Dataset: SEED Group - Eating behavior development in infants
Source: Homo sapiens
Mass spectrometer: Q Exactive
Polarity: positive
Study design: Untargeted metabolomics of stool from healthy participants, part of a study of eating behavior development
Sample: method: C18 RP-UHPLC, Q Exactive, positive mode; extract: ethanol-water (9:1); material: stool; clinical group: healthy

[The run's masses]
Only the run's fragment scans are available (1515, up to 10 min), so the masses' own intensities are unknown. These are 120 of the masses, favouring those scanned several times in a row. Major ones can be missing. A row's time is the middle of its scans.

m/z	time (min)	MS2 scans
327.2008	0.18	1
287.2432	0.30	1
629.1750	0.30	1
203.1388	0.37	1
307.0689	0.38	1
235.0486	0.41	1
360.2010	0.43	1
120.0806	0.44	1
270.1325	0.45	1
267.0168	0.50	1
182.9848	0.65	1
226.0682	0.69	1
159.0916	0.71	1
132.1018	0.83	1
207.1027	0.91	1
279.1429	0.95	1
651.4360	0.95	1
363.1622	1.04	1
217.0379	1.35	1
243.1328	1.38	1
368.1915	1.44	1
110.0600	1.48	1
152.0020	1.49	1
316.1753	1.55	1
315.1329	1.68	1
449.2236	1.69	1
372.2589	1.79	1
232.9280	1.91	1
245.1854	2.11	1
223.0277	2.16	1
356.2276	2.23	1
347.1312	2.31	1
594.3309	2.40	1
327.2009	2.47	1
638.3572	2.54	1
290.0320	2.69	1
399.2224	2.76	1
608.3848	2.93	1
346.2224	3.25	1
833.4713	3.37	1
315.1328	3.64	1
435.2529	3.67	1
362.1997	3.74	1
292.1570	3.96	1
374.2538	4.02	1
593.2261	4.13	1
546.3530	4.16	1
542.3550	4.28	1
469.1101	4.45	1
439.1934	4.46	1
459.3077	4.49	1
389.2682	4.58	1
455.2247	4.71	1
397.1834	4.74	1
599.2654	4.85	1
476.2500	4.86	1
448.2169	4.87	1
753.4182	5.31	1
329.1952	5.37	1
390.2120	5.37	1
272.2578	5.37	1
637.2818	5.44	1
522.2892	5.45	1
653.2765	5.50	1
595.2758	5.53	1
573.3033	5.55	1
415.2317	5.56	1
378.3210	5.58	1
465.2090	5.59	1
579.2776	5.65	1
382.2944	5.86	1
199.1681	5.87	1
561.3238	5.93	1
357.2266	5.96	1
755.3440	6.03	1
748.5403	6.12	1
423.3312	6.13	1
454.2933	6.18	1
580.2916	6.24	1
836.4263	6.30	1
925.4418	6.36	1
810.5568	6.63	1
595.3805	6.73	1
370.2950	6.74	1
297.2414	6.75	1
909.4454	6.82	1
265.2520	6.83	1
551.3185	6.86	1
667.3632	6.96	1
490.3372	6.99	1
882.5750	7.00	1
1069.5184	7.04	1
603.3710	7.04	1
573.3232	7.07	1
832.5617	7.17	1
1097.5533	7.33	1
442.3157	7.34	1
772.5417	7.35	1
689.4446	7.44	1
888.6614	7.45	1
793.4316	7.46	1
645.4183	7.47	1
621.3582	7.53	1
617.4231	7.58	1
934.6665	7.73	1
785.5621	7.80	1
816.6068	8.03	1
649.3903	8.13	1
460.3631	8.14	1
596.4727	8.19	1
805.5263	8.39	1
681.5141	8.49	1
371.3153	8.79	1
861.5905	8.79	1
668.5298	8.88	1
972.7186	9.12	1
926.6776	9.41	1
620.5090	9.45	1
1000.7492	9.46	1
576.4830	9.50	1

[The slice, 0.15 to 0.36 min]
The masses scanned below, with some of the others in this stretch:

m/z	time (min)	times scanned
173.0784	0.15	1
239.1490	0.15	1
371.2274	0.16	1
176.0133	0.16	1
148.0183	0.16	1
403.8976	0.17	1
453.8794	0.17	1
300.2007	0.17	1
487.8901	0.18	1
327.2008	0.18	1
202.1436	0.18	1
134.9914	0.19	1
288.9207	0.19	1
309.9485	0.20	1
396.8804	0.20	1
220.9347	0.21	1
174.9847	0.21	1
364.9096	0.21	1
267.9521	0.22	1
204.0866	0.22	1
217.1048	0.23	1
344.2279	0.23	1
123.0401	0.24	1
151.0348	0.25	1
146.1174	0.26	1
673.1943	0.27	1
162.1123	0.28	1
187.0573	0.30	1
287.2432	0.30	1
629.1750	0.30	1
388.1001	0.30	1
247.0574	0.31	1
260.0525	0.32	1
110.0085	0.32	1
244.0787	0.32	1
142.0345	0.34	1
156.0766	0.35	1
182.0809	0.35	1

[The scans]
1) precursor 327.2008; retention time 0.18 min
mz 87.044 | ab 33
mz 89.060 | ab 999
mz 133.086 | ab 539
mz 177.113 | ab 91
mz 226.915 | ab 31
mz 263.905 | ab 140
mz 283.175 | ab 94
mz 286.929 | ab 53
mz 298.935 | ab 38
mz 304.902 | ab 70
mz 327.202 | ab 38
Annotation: Best structure, with high confidence: heptaethylene glycol, OCCOCCOCCOCCOCCOCCOCCO (C14H30O8, [M+H]+). Class: Organooxygen compounds.
Peak formulas, by exact mass: m/z 89.060 C4H9O2+ from *CCOCCO; m/z 177.113 C8H17O4+ from *CCOCCOCCOCCO; m/z 283.175 C12H27O7+ (C2H4O lost); m/z 327.202 precursor
Structure candidates for C14H30O8 [M+H]+, most likely first: heptaethylene glycol, OCCOCCOCCOCCOCCOCCOCCO: 97%; not listed: 3%

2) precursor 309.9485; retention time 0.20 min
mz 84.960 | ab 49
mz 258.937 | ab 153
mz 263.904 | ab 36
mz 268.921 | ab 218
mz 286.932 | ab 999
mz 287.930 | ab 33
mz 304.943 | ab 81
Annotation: Likely inorganic or metal-containing ion.

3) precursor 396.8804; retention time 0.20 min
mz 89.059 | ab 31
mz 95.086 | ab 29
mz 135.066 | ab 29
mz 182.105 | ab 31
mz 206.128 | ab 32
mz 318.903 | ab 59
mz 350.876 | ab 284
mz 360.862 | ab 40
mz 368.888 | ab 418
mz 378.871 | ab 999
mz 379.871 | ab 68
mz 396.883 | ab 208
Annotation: Likely inorganic or metal-containing ion.

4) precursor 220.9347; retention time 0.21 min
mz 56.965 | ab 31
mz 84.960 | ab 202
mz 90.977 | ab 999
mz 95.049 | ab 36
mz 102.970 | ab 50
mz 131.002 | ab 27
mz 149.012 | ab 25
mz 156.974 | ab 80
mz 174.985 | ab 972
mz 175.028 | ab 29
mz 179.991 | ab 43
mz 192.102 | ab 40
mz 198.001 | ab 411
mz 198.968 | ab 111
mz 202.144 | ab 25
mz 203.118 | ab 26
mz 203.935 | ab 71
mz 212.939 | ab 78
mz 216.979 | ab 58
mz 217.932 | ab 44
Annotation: Likely inorganic or metal-containing ion.

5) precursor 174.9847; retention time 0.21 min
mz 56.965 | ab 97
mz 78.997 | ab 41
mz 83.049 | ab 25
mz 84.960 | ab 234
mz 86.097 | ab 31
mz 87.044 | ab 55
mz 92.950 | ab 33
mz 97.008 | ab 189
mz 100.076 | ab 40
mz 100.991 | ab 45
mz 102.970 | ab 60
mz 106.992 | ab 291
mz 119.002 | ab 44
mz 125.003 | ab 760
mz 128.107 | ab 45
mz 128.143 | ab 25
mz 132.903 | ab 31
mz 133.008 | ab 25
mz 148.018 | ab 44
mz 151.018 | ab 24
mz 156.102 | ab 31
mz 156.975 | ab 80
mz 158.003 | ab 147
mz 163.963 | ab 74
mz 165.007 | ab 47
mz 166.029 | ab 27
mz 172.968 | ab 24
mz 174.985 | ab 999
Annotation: Mass differences fit H2O to 156.975. Formula: undetermined. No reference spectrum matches.

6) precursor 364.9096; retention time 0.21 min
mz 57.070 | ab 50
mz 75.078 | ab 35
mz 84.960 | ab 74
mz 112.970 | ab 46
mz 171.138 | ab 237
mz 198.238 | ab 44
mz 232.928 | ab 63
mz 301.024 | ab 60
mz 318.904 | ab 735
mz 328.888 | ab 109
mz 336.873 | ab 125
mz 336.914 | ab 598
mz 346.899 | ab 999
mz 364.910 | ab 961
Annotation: Likely inorganic or metal-containing ion.

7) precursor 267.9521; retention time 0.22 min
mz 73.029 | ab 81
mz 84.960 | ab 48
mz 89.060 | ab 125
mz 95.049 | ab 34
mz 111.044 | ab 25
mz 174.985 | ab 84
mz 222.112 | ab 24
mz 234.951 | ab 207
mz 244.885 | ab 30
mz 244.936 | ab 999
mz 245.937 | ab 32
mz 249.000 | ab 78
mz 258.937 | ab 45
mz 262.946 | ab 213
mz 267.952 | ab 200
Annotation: Likely inorganic or metal-containing ion.

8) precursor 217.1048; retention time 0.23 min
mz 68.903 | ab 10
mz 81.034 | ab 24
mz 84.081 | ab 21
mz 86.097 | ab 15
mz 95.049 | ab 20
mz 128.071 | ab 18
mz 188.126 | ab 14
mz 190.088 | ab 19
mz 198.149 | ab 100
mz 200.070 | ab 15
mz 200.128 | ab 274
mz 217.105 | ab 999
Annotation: Likely inorganic or metal-containing ion. A better scan would help confirm this.

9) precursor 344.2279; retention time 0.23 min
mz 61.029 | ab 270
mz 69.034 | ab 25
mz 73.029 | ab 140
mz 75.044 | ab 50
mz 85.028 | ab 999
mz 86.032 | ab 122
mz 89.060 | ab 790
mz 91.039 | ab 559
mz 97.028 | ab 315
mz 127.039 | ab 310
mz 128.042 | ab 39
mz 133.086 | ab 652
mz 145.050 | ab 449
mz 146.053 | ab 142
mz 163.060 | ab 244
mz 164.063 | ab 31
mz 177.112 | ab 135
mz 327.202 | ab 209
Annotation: Elutes with scan 1, and the two masses fit one molecule, C14H30O8, as [M+H]+ there and [M+NH4]+ here. Best structure, with high confidence: heptaethylene glycol, OCCOCCOCCOCCOCCOCCOCCO (C14H30O8, [M+NH4]+). A better scan would help confirm this.
Peak formulas, by exact mass: m/z 61.029 C2H5O2+; m/z 73.029 C3H5O2+; m/z 75.044 C3H7O2+; m/z 85.028 C4H5O2+; m/z 89.060 C4H9O2+ from *CCOCCO; m/z 91.039 C3H7O3+; m/z 97.028 C5H5O2+; m/z 127.039 C6H7O3+; m/z 145.050 C6H9O4+; m/z 163.060 C6H11O5+; m/z 177.112 C8H17O4+ from *CCOCCOCCOCCO; m/z 327.202 C14H31O8+ (NH3 lost)
Structure candidates for C14H30O8 [M+NH4]+, most likely first: heptaethylene glycol, OCCOCCOCCOCCOCCOCCOCCO: 93%; not listed: 7%

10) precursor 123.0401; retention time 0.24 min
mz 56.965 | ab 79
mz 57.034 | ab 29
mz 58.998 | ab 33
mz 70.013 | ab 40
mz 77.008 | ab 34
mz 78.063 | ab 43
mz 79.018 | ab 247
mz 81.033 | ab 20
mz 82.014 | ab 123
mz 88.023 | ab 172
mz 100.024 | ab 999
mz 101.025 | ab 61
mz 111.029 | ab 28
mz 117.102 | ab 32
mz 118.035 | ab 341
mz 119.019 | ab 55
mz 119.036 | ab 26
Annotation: Likely magnesium adduct ion: MgC4H7N2O+. A better scan would help confirm this.

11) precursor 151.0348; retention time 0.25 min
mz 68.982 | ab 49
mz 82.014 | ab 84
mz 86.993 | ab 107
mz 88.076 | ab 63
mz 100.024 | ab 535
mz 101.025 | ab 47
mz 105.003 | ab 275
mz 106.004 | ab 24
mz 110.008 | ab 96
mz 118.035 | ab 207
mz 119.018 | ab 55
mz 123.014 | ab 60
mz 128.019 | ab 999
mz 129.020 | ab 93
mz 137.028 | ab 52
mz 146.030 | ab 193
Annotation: Likely magnesium adduct ion: MgC5H7N2O2+.

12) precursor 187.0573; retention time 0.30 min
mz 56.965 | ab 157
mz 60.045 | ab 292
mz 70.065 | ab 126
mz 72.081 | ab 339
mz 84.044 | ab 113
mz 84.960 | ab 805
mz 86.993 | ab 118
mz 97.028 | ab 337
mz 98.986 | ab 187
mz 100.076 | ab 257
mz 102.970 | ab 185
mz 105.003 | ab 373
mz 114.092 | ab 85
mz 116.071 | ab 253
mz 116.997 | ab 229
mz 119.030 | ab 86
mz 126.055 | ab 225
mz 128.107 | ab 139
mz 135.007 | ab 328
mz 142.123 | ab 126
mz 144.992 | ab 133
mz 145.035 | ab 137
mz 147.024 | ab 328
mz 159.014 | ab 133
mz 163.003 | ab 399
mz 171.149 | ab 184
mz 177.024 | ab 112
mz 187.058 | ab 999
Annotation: Small ions: 84.044 C4H6NO+. Formula: undetermined. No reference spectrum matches.

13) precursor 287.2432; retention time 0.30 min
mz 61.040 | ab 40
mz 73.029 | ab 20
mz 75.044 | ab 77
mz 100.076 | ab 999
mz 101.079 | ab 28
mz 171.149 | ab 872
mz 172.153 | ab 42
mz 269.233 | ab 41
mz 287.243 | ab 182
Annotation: Likely N1,N12-Diacetylspermine, CC(=O)NCCCNCCCCNCCCNC(C)=O (C14H30N4O2, [M+H]+). Class: Carboximidic acids and derivatives.
Peak formulas, by exact mass: m/z 75.044 C3H7O2+; m/z 100.076 C5H10NO+ from *CCCNC(C)=O; m/z 171.149 C9H19N2O+ from *CCCCNCCCNC(C)=O; m/z 269.233 C14H29N4O+ (H2O lost); m/z 287.243 precursor
Structure candidates for C14H30N4O2 [M+H]+, most likely first: N1,N12-Diacetylspermine, CC(=O)NCCCNCCCCNCCCNC(C)=O: 72%; not listed: 28%

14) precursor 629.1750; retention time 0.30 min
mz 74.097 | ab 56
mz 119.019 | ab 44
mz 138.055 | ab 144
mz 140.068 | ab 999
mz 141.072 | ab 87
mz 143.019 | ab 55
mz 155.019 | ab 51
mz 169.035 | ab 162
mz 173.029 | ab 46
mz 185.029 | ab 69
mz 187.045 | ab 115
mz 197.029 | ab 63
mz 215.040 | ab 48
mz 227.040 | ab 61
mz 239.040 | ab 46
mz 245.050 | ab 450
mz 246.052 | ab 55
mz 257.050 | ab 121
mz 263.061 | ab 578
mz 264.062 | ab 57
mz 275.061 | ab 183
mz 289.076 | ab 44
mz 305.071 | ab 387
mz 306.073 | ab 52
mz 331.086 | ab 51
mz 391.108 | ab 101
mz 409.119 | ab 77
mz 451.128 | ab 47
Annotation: Mass differences fit C12H20O10 to 305.071. Small ions: 138.055 C7H8NO2+, 74.097 C4H12N+. Formula: undetermined. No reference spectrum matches.

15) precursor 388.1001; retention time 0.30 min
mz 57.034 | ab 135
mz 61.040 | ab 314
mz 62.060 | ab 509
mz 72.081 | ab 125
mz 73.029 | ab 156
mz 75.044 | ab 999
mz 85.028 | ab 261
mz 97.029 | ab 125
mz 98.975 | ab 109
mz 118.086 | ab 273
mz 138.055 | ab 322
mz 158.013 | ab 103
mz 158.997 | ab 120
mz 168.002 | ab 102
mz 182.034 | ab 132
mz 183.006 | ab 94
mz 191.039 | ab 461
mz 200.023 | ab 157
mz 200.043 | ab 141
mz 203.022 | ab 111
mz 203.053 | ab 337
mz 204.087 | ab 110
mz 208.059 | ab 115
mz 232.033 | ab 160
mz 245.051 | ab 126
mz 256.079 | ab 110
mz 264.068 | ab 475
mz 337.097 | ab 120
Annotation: Small ions: 138.055 C7H8NO2+, 118.086 C5H12NO2+, 97.029 C5H5O2+, 85.028 C4H5O2+, 75.044 C3H7O2+, 73.029 C3H5O2+, 72.081 C4H10N+, 62.060 C2H8NO+, 57.034 C3H5O+. Formula: undetermined. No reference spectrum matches.

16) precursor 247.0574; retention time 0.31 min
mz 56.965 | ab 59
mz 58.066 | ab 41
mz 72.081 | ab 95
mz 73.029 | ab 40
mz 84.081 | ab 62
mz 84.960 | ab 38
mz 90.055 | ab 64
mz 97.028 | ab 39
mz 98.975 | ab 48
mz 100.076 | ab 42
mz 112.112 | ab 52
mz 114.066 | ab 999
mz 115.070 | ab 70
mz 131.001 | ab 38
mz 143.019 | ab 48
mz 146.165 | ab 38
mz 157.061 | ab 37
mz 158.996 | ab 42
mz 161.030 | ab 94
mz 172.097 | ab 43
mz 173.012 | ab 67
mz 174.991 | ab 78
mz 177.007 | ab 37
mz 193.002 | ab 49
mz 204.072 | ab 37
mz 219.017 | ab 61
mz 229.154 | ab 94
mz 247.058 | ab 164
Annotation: Small ions: 114.066 C4H8N3O+, 90.055 C3H8NO2+, 84.081 C5H10N+, 72.081 C4H10N+. Formula: undetermined. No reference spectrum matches.

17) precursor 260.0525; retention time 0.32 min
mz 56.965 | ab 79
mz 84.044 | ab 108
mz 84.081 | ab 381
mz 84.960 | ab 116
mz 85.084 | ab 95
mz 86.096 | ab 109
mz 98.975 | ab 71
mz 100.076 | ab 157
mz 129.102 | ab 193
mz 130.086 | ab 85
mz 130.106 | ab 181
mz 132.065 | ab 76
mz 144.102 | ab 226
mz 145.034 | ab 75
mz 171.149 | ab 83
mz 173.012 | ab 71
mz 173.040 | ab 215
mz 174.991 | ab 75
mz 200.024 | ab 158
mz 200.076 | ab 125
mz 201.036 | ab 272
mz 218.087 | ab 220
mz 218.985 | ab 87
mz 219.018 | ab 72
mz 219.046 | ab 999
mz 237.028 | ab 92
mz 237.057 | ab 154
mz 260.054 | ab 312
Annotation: Ion formula probably C8H15KNO6+. This ion alone may not settle the call. Some main peaks are unassigned, so the spectrum may be mixed.

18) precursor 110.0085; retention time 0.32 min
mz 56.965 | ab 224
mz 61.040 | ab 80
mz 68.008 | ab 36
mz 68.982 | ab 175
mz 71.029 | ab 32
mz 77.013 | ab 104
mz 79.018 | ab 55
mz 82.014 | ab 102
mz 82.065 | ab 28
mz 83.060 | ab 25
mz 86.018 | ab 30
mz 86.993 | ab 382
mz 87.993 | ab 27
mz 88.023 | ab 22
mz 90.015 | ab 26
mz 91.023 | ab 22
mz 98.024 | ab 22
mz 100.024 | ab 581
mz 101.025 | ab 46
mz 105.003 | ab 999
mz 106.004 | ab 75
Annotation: Likely magnesium adduct ion: MgC3H4NO2+.

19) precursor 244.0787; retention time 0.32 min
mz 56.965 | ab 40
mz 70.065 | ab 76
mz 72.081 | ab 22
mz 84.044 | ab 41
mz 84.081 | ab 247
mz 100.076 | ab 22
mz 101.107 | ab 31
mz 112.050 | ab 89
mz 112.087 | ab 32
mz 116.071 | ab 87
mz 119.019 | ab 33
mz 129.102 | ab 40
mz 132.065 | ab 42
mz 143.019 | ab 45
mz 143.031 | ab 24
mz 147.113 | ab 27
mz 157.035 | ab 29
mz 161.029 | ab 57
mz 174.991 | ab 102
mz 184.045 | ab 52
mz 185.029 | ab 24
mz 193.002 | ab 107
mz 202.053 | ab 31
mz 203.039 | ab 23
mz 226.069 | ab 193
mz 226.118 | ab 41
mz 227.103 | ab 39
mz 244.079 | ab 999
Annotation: Ion formula probably C8H15NNaO6+.
Peak formulas, by exact mass: m/z 70.065 C4H8N+ (C4H7NaO6 lost); m/z 72.081 C4H10N+ (C4H5NaO6 lost); m/z 84.044 C4H6NO+ (C4H9NaO5 lost); m/z 84.081 C5H10N+ (C3H5NaO6 lost); m/z 100.076 C5H10NO+ (C3H5NaO5 lost); m/z 116.071 C5H10NO2+ (C3H5NaO4 lost); m/z 132.065 C5H10NO3+ (C3H5NaO3 lost); m/z 143.031 C4H8NaO4+ (C4H7NO2 lost); m/z 226.069 C8H13NNaO5+ (H2O lost); m/z 244.079 precursor

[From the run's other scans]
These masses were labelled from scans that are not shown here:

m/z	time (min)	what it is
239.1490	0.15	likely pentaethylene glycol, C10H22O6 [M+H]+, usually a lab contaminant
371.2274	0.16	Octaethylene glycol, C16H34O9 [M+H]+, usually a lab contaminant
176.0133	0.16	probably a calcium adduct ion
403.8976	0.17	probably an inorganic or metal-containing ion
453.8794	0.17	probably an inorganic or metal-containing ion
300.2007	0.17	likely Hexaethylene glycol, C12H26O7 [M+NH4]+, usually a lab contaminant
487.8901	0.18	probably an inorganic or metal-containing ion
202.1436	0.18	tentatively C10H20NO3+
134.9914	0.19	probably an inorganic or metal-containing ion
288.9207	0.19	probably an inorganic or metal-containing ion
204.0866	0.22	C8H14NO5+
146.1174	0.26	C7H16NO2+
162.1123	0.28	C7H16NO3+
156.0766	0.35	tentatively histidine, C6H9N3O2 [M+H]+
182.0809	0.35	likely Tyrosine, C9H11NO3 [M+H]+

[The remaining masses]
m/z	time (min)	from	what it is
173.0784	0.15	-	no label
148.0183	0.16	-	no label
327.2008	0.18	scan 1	heptaethylene glycol, C14H30O8 [M+H]+, usually a lab contaminant
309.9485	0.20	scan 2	probably an inorganic or metal-containing ion
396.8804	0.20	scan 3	probably an inorganic or metal-containing ion
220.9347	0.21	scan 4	probably an inorganic or metal-containing ion
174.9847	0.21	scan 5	no label
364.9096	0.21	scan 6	probably an inorganic or metal-containing ion
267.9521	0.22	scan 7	probably an inorganic or metal-containing ion
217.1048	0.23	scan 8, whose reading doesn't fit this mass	no label
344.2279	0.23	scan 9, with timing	probably [M+NH4]+ of the molecule that gives 327.2008 (heptaethylene glycol), usually a lab contaminant
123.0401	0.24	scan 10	probably a magnesium adduct ion
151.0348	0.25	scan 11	probably a magnesium adduct ion
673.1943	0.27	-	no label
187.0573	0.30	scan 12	no label
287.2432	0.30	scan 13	likely N1,N12-Diacetylspermine, C14H30N4O2 [M+H]+
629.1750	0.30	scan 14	no label
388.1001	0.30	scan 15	no label
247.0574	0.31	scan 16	no label
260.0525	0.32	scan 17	tentatively C8H15KNO6+ (the spectrum may be mixed)
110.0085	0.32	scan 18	probably a magnesium adduct ion
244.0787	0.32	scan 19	tentatively C8H15NNaO6+
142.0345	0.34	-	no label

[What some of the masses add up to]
- At 0.18 min, 2 masses probably come from one molecule, heptaethylene glycol (C14H30O8), usually a lab contaminant: 327.2008 [M+H]+ and 344.2279 [M+NH4]+.